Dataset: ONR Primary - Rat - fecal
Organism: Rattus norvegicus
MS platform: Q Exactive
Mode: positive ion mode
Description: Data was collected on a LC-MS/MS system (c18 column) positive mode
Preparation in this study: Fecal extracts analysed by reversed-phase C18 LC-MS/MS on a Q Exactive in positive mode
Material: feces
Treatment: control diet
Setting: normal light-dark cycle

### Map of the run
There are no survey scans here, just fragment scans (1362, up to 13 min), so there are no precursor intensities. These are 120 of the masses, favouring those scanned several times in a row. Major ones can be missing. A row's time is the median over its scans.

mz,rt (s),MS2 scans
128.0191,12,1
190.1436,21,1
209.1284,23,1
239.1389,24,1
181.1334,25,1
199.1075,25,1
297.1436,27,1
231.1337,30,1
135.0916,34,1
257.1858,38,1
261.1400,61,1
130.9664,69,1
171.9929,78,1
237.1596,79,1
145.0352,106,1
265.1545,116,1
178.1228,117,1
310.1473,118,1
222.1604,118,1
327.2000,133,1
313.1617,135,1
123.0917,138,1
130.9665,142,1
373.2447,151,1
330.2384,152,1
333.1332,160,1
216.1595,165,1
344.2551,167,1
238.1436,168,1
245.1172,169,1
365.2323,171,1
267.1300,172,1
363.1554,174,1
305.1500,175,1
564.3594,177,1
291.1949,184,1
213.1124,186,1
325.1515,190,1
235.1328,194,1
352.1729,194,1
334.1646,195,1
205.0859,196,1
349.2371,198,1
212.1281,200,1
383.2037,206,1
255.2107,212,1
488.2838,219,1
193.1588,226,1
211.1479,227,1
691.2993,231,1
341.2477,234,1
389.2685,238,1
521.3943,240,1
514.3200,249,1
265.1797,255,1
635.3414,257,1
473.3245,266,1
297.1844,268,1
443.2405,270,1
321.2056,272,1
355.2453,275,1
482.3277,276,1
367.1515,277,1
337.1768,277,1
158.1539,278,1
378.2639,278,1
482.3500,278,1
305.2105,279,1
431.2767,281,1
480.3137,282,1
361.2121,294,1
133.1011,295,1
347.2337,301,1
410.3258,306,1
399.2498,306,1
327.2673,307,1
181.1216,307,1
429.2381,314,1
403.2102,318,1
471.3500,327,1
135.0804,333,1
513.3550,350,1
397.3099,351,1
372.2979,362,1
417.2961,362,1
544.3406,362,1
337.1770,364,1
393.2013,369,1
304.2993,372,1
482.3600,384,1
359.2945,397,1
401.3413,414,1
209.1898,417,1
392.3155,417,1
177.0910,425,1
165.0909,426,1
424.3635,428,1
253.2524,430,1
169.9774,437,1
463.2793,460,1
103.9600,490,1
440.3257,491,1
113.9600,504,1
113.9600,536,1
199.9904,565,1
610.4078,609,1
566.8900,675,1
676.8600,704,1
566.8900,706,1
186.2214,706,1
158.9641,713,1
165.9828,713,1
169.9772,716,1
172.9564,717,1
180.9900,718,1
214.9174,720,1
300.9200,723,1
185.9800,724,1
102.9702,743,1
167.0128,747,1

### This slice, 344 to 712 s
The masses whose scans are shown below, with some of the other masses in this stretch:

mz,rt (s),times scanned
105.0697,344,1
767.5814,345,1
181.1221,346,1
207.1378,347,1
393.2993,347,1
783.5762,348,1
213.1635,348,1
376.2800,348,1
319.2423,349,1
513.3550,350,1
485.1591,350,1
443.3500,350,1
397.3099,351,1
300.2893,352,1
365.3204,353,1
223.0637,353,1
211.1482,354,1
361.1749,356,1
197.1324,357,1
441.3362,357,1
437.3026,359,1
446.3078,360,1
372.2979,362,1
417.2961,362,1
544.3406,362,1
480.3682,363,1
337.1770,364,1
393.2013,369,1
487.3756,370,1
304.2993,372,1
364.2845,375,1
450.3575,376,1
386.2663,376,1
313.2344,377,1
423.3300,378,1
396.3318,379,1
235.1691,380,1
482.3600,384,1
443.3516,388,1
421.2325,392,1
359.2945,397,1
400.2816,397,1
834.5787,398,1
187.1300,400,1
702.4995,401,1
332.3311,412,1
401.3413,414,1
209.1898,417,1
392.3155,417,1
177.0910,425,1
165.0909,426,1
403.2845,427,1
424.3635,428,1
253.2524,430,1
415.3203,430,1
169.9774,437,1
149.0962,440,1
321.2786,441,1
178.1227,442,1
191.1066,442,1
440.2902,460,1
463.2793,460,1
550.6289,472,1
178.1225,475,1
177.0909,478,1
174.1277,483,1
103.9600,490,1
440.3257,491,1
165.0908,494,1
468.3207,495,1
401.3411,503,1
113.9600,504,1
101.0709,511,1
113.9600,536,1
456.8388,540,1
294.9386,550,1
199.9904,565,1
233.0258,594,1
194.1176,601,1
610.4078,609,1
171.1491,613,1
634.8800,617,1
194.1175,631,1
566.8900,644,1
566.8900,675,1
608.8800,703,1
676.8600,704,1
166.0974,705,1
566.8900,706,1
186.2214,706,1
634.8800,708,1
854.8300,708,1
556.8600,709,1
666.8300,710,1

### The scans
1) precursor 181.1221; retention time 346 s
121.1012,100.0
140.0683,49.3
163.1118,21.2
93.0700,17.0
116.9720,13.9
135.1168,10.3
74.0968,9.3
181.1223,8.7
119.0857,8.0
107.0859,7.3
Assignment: Likely formula C11H16O2 ([M+H]+, ion C11H17O2+). (p = 0.89).
Annotated peaks:
  181.1223 precursor
  163.1118 C11H15O+ (H2O lost)
  135.1168 C10H15+ (CH2O2 lost)
  121.1012 C9H13+ (C2H4O2 lost)
  119.0857 C9H11+ (C2H6O2 lost)
  107.0859 C8H11+ (C3H6O2 lost)
  93.0700 C7H9+ (C4H8O2 lost)

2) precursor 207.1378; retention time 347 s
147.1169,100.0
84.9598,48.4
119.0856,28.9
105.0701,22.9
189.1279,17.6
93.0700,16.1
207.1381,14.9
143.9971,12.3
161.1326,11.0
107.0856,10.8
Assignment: Composition C13H19O2+; not identified further. (p = 1.00).
Annotated peaks:
  207.1381 precursor
  189.1279 C13H17O+ (H2O lost)
  161.1326 C12H17+ (CH2O2 lost)
  147.1169 C11H15+ (C2H4O2 lost)
  119.0856 C9H11+ (C4H8O2 lost)
  107.0856 C8H11+
  105.0701 C8H9+
  93.0700 C7H9+

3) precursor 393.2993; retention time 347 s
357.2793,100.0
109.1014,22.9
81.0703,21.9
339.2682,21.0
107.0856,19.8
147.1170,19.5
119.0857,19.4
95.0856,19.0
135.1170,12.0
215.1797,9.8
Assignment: Tentatively Deoxycholic acid, CC(CCC(=O)O)C1CCC2C3CCC4CC(O)CCC4(C)C3CC(O)C12C or a related isomer (C24H40O4, [M+H]+). (p = 0.67). Class: Steroids and steroid derivatives.
Annotated peaks:
  357.2793 C24H37O2+ (2 H2O lost)
  339.2682 C24H35O+ (3 H2O lost)
  215.1797 C16H23+
  147.1170 C11H15+
  135.1170 C10H15+
  119.0857 C9H11+
  109.1014 C8H13+
  107.0856 C8H11+
  95.0856 C7H11+
  81.0703 C6H9+
Possible structures for C24H40O4 [M+H]+ (probability):
  Deoxycholic acid, CC(CCC(=O)O)C1CCC2C3CCC4CC(O)CCC4(C)C3CC(O)C12C, p=37%
  Hyodeoxycholic acid, CC(CCC(=O)O)C1CCC2C3CC(O)C4CC(O)CCC4(C)C3CCC12C, p=11%
  ChenoDeoxyCholic acid, CC(CCC(=O)O)C1CCC2C3C(O)CC4CC(O)CCC4(C)C3CCC12C, p=11%
  CC(CCC(=O)O)C1CCC2C3CCC4CC(O)CCC4(C)C3C(O)CC12C, p=4%
  not listed, p=37%

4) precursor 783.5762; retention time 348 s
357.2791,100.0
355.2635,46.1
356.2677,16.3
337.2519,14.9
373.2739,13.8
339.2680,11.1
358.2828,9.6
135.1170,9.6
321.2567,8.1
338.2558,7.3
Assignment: Best ion formula, uncertain: C48H79O8+. (p = 0.58).
Annotated peaks:
  373.2739 C24H37O3+
  357.2791 C24H37O2+
  355.2635 C24H35O2+
  339.2680 C24H35O+
  337.2519 C24H33O+
  135.1170 C10H15+
Possible structures for C48H78O8 [M+H]+ (probability):
  CC(CCC(=O)O)C1CCC2C3C(O)CC4CC(OC(=O)CCC(C)C5CCC6C7C(O)CC8CC(O)CCC8(C)C7CC(O)C56C)CCC4(C)C3CCC12C, p=8%
  CC(CCC(=O)OC1CCC2(C)C(C1)CC(O)C1C2CC(O)C2(C)C(C(C)CCC(=O)O)CCC12)C1CCC2C3CCC4CC(O)CCC4(C)C3CC(O)C12C, p=3%
  not listed, p=89%

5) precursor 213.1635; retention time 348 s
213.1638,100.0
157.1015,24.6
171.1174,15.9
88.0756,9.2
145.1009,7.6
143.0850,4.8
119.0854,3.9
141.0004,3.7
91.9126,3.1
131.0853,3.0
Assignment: Composition C16H21+; not identified further. (p = 1.00).
Annotated peaks:
  213.1638 precursor
  171.1174 C13H15+ (C3H6 lost)
  157.1015 C12H13+ (C4H8 lost)
  145.1009 C11H13+ (C5H8 lost)
  143.0850 C11H11+ (C5H10 lost)
  131.0853 C10H11+ (C6H10 lost)
  119.0854 C9H11+ (C7H10 lost)
Possible structures for C16H22O [M+H-H2O]+ (probability):
  1,4a-dimethyl-2,3,4,9,10,10a-hexahydrophenanthren-1-ol, CC1(O)CCCC2(C)c3ccccc3CCC12, p=13%
  1,1,4a-trimethyl-3,4,9,9a-tetrahydro-2H-fluoren-9-ol, CC1(C)CCCC2(C)c3ccccc3C(O)C12, p=7%
  2,4a-dimethyl-1,3,4,9,10,10a-hexahydrophenanthren-2-ol, CC1(O)CCC2(C)c3ccccc3CCC2C1, p=5%
  not listed, p=75%

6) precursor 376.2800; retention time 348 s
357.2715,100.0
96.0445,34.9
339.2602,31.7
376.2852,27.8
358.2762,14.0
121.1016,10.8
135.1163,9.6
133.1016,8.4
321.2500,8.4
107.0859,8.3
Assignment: Low-mass fragments fit 133.1016 C10H13+, 121.1016 C9H13+, 107.0859 C8H11+, 96.0445 C5H6NO+. Formula: undetermined. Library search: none.

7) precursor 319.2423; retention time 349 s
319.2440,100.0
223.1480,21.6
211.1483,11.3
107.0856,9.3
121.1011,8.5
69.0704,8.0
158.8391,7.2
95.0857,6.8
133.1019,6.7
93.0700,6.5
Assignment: Composition C24H31+; not identified further. A better scan would help confirm this. (p = 0.91).
Annotated peaks:
  319.2440 precursor
  223.1480 C17H19+ (C7H12 lost)
  211.1483 C16H19+
  133.1019 C10H13+
  121.1011 C9H13+
  107.0856 C8H11+
  95.0857 C7H11+
  93.0700 C7H9+
  69.0704 C5H9+

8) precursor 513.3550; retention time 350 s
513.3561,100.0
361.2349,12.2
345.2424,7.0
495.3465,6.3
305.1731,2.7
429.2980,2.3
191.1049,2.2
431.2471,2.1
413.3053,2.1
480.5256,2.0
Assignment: Likely formula C30H50O5 ([M+Na]+, ion C30H50NaO5+). (p = 0.91). Class: Prenol lipids.
Annotated peaks:
  513.3561 precursor
  495.3465 C30H48NaO4+ (H2O lost)
  429.2980 C25H42NaO4+ (C5H8O lost)
  413.3053 C27H41O3+
  361.2349 C20H34NaO4+
  345.2424 C22H33O3+
  305.1731 C16H26NaO4+
  191.1049 C10H16NaO2+

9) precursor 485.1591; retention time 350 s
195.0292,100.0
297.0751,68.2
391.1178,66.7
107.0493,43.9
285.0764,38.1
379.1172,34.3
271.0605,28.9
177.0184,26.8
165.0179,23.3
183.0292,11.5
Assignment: Likely formula C29H24O7 ([M+H]+, ion C29H25O7+). (p = 1.00). Class: Diarylheptanoids.
Annotated peaks:
  391.1178 C23H19O6+ (C6H6O lost)
  379.1172 C22H19O6+
  297.0751 C17H13O5+
  285.0764 C16H13O5+
  271.0605 C15H11O5+
  195.0292 C9H7O5+
  183.0292 C8H7O5+
  177.0184 C9H5O4+
  165.0179 C8H5O4+
  107.0493 C7H7O+

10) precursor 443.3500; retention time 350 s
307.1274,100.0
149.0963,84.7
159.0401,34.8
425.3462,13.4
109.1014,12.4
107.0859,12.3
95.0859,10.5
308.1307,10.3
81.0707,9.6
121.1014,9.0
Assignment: Composition C29H47O3+; not identified further. A better scan would help confirm this. Much of the strong signal is not assigned to this ion.

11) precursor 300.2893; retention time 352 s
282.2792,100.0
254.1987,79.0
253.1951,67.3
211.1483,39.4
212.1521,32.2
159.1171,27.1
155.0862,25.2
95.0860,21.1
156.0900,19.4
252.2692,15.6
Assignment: Likely formula C18H37NO2 ([M+H]+, ion C18H38NO2+). Much of the strong signal is not assigned to this ion.

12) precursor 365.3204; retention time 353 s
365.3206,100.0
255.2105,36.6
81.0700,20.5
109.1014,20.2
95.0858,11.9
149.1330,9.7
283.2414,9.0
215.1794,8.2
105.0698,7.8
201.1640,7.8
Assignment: Composition C27H41+; not identified further. (p = 0.99). Class: Steroids and steroid derivatives.
Annotated peaks:
  365.3206 precursor
  283.2414 C21H31+ (C6H10 lost)
  255.2105 C19H27+
  215.1794 C16H23+
  201.1640 C15H21+
  149.1330 C11H17+
  109.1014 C8H13+
  105.0698 C8H9+
  95.0858 C7H11+
  81.0700 C6H9+

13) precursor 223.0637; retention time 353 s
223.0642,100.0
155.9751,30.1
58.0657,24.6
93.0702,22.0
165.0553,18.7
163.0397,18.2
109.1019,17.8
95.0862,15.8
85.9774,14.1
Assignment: Likely inorganic or metal-containing ion. A better scan would help confirm this. (p = 0.78)

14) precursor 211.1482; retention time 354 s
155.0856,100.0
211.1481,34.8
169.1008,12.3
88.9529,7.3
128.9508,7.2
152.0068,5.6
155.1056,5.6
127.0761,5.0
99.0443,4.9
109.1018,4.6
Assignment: Composition C16H19+; not identified further. A better scan would help confirm this. (p = 0.96).
Annotated peaks:
  211.1481 precursor
  169.1008 C13H13+ (C3H6 lost)
  155.0856 C12H11+ (C4H8 lost)
  109.1018 C8H13+

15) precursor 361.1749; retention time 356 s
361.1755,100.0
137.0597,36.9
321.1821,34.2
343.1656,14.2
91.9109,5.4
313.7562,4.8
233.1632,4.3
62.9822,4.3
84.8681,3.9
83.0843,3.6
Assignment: Precursor loses H2O to 343.1656. Ranked ion formulas (unconfirmed): C19H25N2O5+, score 0.85. Top candidate: [M+H]+ of C19H24N2O5. Under C19H25N2O5+: peaks explained: 343.1656 C19H23N2O4+, 137.0597 C8H9O2+. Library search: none.

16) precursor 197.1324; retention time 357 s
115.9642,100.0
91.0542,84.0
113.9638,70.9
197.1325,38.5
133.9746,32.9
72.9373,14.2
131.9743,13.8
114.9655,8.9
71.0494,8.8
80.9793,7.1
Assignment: Best ion formula, uncertain: C15H17+. A better scan would help confirm this. Much of the strong signal is not assigned to this ion.

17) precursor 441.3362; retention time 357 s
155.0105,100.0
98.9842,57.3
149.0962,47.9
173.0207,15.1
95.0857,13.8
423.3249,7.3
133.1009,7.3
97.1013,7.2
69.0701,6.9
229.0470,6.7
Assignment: Best ion formula, uncertain: C29H45O3+. A better scan would help confirm this. Much of the strong signal is not assigned to this ion.

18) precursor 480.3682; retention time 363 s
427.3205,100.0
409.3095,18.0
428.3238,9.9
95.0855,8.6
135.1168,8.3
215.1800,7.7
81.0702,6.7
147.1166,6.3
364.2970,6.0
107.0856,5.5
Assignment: Tentatively CC(CCC(=O)OCC=CCO)C1CCC2C3CCC4CC(O)CCC4(C)C3CC(O)C12C or a related isomer (C28H46O5, [M+NH4]+). (p = 0.58). Class: Steroids and steroid derivatives.
Annotated peaks:
  427.3205 C28H43O3+ (2 H2O + NH3 lost)
  409.3095 C28H41O2+
  215.1800 C16H23+
  147.1166 C11H15+
  135.1168 C10H15+
  107.0856 C8H11+
  95.0855 C7H11+
  81.0702 C6H9+
Possible structures for C28H46O5 [M+NH4]+ (probability):
  CC(CCC(=O)OCC=CCO)C1CCC2C3CCC4CC(O)CCC4(C)C3CC(O)C12C, p=27%
  CC(CCC(=O)OCC=CCO)C1CCC2C3C(O)CC4CCCCC4(C)C3CC(O)C12C, p=9%
  CC(CCC(=O)OCC=CCO)C1CCC2C3C(O)CC4CC(O)CCC4(C)C3CCC12C, p=8%
  Methyl-3,7,12-trihydroxycholest-24-ene-26-oate, COC(=O)C(C)=CCCC(C)C1CCC2C3C(O)CC4CC(O)CCC4(C)C3CC(O)C12C, p=4%
  not listed, p=52%

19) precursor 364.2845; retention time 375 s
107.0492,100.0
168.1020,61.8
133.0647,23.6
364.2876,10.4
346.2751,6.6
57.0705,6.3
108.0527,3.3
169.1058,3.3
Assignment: Likely formula C22H37NO3 ([M+H]+, ion C22H38NO3+). (p = 0.99). Class: Benzene and substituted derivatives.
Annotated peaks:
  364.2876 precursor
  346.2751 C22H36NO2+ (H2O lost)
  168.1020 C9H14NO2+
  133.0647 C9H9O+
  107.0492 C7H7O+
  57.0705 C4H9+
Possible structures for C22H37NO3 [M+H]+ (probability):
  CCCCCCCCCCCCC(=O)NC(CO)Cc1ccc(O)cc1 (in silico), p=23%
  not listed, p=77%

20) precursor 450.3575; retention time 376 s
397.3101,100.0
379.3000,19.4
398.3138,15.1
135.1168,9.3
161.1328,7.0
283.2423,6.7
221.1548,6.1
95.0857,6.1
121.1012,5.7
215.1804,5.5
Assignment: Likely formula C27H44O4 ([M+NH4]+, ion C27H48NO4+). (p = 0.93). Class: Steroids and steroid derivatives.
Annotated peaks:
  397.3101 C27H41O2+ (2 H2O + NH3 lost)
  379.3000 C27H39O+
  221.1548 C14H21O2+
  215.1804 C16H23+
  161.1328 C12H17+
  135.1168 C10H15+
  121.1012 C9H13+
  95.0857 C7H11+
Possible structures for C27H44O4 [M+NH4]+ (probability):
  3beta,7alpha-Dihydroxy-5-cholestenoate, CC(CCCC(C)C1CCC2C3C(O)C=C4CC(O)CCC4(C)C3CCC12C)C(=O)O, p=24%
  CC12CCC3C(C(CCCCCCCC(=O)O)CC4CC(=O)CCC43C)C1CCC2O, p=5%
  not listed, p=71%

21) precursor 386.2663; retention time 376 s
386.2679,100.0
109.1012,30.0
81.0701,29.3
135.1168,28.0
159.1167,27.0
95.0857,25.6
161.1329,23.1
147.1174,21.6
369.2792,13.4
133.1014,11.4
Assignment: Elutes with scan 19, and the two masses fit one molecule, C22H37NO3, as [M+H]+ there and [M+Na]+ here. So this ion is probably C22H37NNaO3+.
Annotated peaks:
  386.2679 precursor
  161.1329 C12H17+
  159.1167 C12H15+
  147.1174 C11H15+
  135.1168 C10H15+
  133.1014 C10H13+
  109.1012 C8H13+
  95.0857 C7H11+
  81.0701 C6H9+

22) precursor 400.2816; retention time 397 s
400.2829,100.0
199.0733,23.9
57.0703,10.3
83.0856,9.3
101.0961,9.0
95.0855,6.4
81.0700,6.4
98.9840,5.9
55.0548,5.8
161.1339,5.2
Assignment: Likely formula C23H39NO3 ([M+Na]+, ion C23H39NNaO3+). (p = 0.93). Class: Benzene and substituted derivatives. Another ion of the same compound would help confirm this.
Annotated peaks:
  400.2829 precursor
  199.0733 C11H12NaO2+
  101.0961 C6H13O+
  95.0855 C7H11+
  83.0856 C6H11+
  81.0700 C6H9+
  57.0703 C4H9+
  55.0548 C4H7+

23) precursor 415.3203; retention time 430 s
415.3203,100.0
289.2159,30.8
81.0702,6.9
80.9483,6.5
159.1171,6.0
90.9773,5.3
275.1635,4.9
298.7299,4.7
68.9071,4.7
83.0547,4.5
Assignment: Composition C27H43O3+; not identified further. (p = 0.93).
Annotated peaks:
  415.3203 precursor
  289.2159 C19H29O2+
  275.1635 C17H23O3+
  159.1171 C12H15+
  81.0702 C6H9+
Possible structures for C27H42O3 [M+H]+ (probability):
  CC(CC#CC(C)(C)O)C1CCC2C(=CC=C3CC(O)C(C)C(O)C3)CCCC21C, p=11%
  CCCCCC(C(=O)OC)C1CCC2C3CCC4CC(=O)C=CC4(C)C3CCC12C, p=4%
  CCC1C(=O)C2C(CCC3(C)C(C(C)CCC(=O)OC)CCC23)C2(C)CCC=CC12, p=4%
  not listed, p=81%

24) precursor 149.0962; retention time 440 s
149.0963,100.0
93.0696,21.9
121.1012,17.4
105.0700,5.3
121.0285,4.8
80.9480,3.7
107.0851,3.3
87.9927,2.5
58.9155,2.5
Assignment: Composition C10H13O+; not identified further. (p = 1.00).
Annotated peaks:
  149.0963 precursor
  121.1012 C9H13+ (CO lost)
  107.0851 C8H11+ (C2H2O lost)
  105.0700 C8H9+ (C2H4O lost)
  93.0696 C7H9+ (C3H4O lost)
Possible structures for C10H12O [M+H]+ (probability):
  Mesitaldehyde, Cc1cc(C)c(C=O)c(C)c1, p=9%
  Cuminaldehyde, CC(C)c1ccc(C=O)cc1, p=3%
  2,4,5-trimethylbenzaldehyde, Cc1cc(C)c(C=O)cc1C, p=3%
  not listed, p=85%

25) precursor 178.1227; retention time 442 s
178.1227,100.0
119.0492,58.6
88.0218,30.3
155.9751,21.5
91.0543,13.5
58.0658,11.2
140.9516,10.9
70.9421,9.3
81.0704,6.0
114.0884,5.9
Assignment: Composition C11H16NO+; not identified further. (p = 1.00).
Annotated peaks:
  178.1227 precursor
  119.0492 C8H7O+ (C3H9N lost)
  91.0543 C7H7+ (C4H9NO lost)
  81.0704 C6H9+ (C5H7NO lost)
  58.0658 C3H8N+
Possible structures for C11H16NO [M]+ (probability):
  trimethyl(phenacyl)azanium, C[N+](C)(C)CC(=O)c1ccccc1, p=23%
  (3-formylphenyl)methyl-trimethylazanium, C[N+](C)(C)Cc1cccc(C=O)c1, p=18%
  (2-formylphenyl)methyl-trimethylazanium, C[N+](C)(C)Cc1ccccc1C=O, p=17%
  (4-formylphenyl)methyl-trimethylazanium, C[N+](C)(C)Cc1ccc(C=O)cc1, p=4%
  not listed, p=38%

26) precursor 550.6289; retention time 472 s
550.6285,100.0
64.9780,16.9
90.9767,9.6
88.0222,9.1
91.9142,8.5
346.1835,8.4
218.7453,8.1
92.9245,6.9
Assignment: Likely inorganic or metal-containing ion. (p = 0.65)

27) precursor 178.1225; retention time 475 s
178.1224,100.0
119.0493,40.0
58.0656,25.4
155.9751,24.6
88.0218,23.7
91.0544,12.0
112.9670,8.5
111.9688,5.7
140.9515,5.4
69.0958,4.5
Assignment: Composition C11H16NO+; not identified further. (p = 1.00).
Annotated peaks:
  178.1224 precursor
  119.0493 C8H7O+ (C3H9N lost)
  91.0544 C7H7+ (C4H9NO lost)
  58.0656 C3H8N+
Possible structures for C11H16NO [M]+ (probability):
  trimethyl(phenacyl)azanium, C[N+](C)(C)CC(=O)c1ccccc1, p=23%
  (3-formylphenyl)methyl-trimethylazanium, C[N+](C)(C)Cc1cccc(C=O)c1, p=18%
  (2-formylphenyl)methyl-trimethylazanium, C[N+](C)(C)Cc1ccccc1C=O, p=17%
  (4-formylphenyl)methyl-trimethylazanium, C[N+](C)(C)Cc1ccc(C=O)cc1, p=4%
  not listed, p=38%

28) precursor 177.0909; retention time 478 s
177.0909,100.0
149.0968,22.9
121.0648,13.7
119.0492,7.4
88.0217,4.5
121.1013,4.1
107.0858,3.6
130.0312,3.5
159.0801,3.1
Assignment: Composition C11H13O2+; not identified further. (p = 1.00).
Annotated peaks:
  177.0909 precursor
  159.0801 C11H11O+ (H2O lost)
  149.0968 C10H13O+ (CO lost)
  121.1013 C9H13+ (C2O2 lost)
  121.0648 C8H9O+ (C3H4O lost)
  119.0492 C8H7O+ (C3H6O lost)
  107.0858 C8H11+ (C3H2O2 lost)

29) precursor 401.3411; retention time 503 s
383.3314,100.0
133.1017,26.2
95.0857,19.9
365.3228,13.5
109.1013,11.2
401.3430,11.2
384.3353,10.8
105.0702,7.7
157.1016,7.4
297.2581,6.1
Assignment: Composition C27H45O2+; not identified further. (p = 1.00). Class: Steroids and steroid derivatives.
Annotated peaks:
  401.3430 precursor
  383.3314 C27H43O+ (H2O lost)
  297.2581 C22H33+
  157.1016 C12H13+
  133.1017 C10H13+
  109.1013 C8H13+
  105.0702 C8H9+
  95.0857 C7H11+

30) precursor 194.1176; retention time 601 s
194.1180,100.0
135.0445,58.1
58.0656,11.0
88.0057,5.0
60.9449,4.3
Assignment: Likely formula C11H15NO2 ([M+H]+, ion C11H16NO2+). (p = 0.90).
Annotated peaks:
  194.1180 precursor
  135.0445 C8H7O2+ (C3H9N lost)
  58.0656 C3H8N+
Possible structures for C11H15NO2 [M+H]+ (probability):
  1,3-Benzodioxolylbutanamine, CCC(N)Cc1ccc2c(c1)OCO2, p=13%
  CNC(C)Cc1cccc(C(=O)O)c1 (in silico), p=6%
  not listed, p=81%

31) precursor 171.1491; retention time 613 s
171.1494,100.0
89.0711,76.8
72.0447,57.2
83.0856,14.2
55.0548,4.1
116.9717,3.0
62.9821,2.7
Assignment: Likely formula C9H18N2O ([M+H]+, ion C9H19N2O+). (p = 0.90).
Annotated peaks:
  171.1494 precursor
  89.0711 C3H9N2O+ (C6H10 lost)
  83.0856 C6H11+ (C3H8N2O lost)
  72.0447 C3H6NO+ (C6H13N lost)
  55.0548 C4H7+
Possible structures for C9H18N2O [M+H]+ (probability):
  3-Cyclohexyl-1,1-dimethylurea, CN(C)C(=O)NC1CCCCC1, p=28%
  not listed, p=72%

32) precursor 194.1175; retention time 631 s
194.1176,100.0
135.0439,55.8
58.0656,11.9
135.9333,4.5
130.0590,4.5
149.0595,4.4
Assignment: Likely formula C11H15NO2 ([M+H]+, ion C11H16NO2+). (p = 0.91).
Annotated peaks:
  194.1176 precursor
  149.0595 C9H9O2+ (C2H7N lost)
  135.0439 C8H7O2+ (C3H9N lost)
  58.0656 C3H8N+
Possible structures for C11H15NO2 [M+H]+ (probability):
  1,3-Benzodioxolylbutanamine, CCC(N)Cc1ccc2c(c1)OCO2, p=8%
  CNC(C)Cc1cccc(C(=O)O)c1 (in silico), p=6%
  not listed, p=86%

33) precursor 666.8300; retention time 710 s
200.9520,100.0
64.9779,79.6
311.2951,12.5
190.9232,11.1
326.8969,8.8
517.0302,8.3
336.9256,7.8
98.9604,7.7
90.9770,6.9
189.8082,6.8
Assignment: Likely inorganic or metal-containing ion. (p = 0.80)

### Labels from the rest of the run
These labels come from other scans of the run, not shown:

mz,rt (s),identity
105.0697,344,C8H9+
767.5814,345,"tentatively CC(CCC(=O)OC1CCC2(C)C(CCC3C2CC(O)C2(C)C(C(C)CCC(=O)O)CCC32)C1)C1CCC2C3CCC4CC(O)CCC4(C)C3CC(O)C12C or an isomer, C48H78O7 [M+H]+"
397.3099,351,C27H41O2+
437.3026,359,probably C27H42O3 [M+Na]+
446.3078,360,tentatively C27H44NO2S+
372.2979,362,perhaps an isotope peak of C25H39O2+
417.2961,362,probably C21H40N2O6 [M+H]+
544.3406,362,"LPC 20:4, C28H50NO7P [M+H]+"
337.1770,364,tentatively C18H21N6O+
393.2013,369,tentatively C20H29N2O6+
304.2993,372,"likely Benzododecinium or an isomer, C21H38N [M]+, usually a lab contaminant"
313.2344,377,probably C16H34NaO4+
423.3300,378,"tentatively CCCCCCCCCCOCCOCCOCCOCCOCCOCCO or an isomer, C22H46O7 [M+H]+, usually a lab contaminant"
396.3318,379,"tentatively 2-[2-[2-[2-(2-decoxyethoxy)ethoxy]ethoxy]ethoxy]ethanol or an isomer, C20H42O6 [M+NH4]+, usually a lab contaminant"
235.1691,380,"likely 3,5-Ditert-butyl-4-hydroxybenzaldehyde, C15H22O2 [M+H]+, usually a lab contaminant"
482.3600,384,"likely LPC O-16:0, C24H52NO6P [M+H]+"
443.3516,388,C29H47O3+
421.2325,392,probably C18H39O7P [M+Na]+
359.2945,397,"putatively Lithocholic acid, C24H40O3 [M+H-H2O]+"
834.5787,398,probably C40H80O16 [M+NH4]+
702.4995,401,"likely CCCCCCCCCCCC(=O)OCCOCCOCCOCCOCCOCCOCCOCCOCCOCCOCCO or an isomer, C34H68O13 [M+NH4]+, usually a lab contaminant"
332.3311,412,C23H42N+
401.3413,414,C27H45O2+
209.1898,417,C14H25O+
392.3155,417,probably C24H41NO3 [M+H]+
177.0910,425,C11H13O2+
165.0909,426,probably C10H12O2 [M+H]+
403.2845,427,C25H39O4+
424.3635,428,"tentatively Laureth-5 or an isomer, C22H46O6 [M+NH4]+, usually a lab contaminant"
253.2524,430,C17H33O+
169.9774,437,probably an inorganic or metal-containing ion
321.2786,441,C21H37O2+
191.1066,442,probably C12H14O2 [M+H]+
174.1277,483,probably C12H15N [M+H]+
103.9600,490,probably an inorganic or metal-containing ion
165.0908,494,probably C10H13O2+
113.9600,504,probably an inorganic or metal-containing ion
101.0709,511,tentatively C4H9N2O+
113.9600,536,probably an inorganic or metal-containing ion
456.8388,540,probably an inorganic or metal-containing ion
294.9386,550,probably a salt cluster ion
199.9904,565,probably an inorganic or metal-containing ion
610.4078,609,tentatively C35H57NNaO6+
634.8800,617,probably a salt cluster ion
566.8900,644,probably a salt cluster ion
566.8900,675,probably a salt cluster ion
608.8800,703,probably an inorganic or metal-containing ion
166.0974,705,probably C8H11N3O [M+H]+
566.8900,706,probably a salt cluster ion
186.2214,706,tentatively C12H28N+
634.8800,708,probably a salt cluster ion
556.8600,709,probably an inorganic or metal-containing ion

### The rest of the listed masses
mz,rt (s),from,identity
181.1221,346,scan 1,probably C11H16O2 [M+H]+
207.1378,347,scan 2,C13H19O2+
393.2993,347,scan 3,"tentatively Deoxycholic acid or an isomer, C24H40O4 [M+H]+"
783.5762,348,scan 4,tentatively C48H79O8+
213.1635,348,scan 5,C16H21+
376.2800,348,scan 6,unlabelled
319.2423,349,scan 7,probably C24H31+
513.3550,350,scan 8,probably C30H50O5 [M+Na]+
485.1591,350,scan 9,probably C29H24O7 [M+H]+
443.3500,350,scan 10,probably C29H47O3+ (the spectrum may be mixed)
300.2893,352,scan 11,probably C18H37NO2 [M+H]+ (the spectrum may be mixed)
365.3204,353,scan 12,C27H41+
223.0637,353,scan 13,probably an inorganic or metal-containing ion
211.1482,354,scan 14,probably C16H19+
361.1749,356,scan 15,unlabelled
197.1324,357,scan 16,tentatively C15H17+ (the spectrum may be mixed)
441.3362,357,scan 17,tentatively C29H45O3+ (the spectrum may be mixed)
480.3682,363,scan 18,"tentatively CC(CCC(=O)OCC=CCO)C1CCC2C3CCC4CC(O)CCC4(C)C3CC(O)C12C or an isomer, C28H46O5 [M+NH4]+"
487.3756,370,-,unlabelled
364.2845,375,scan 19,probably C22H37NO3 [M+H]+
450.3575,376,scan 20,probably C27H44O4 [M+NH4]+
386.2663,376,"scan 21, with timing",probably [M+Na]+ of the molecule that gives 364.2845 (C22H37NO3)
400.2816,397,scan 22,probably C23H39NO3 [M+Na]+
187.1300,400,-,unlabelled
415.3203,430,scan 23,C27H43O3+
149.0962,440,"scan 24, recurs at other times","C10H13O+ (perhaps background, or a peak's tail)"
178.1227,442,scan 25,C11H16NO+
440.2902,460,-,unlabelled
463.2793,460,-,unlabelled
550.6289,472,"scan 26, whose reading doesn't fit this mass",unlabelled
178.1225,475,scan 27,C11H16NO+
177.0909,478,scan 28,C11H13O2+
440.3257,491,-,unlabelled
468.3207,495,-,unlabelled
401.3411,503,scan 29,C27H45O2+
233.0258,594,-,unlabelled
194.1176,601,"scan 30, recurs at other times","probably C11H15NO2 [M+H]+ (perhaps background, or a peak's tail)"
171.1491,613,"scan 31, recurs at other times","probably C9H18N2O [M+H]+ (perhaps background, or a peak's tail)"
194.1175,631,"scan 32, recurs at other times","probably C11H15NO2 [M+H]+ (perhaps background, or a peak's tail)"
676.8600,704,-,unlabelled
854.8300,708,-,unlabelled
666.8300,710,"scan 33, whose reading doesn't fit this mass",unlabelled

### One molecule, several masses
- At 375 s, 2 masses probably come from one molecule, C22H37NO3: 364.2845 [M+H]+ and 386.2663 [M+Na]+.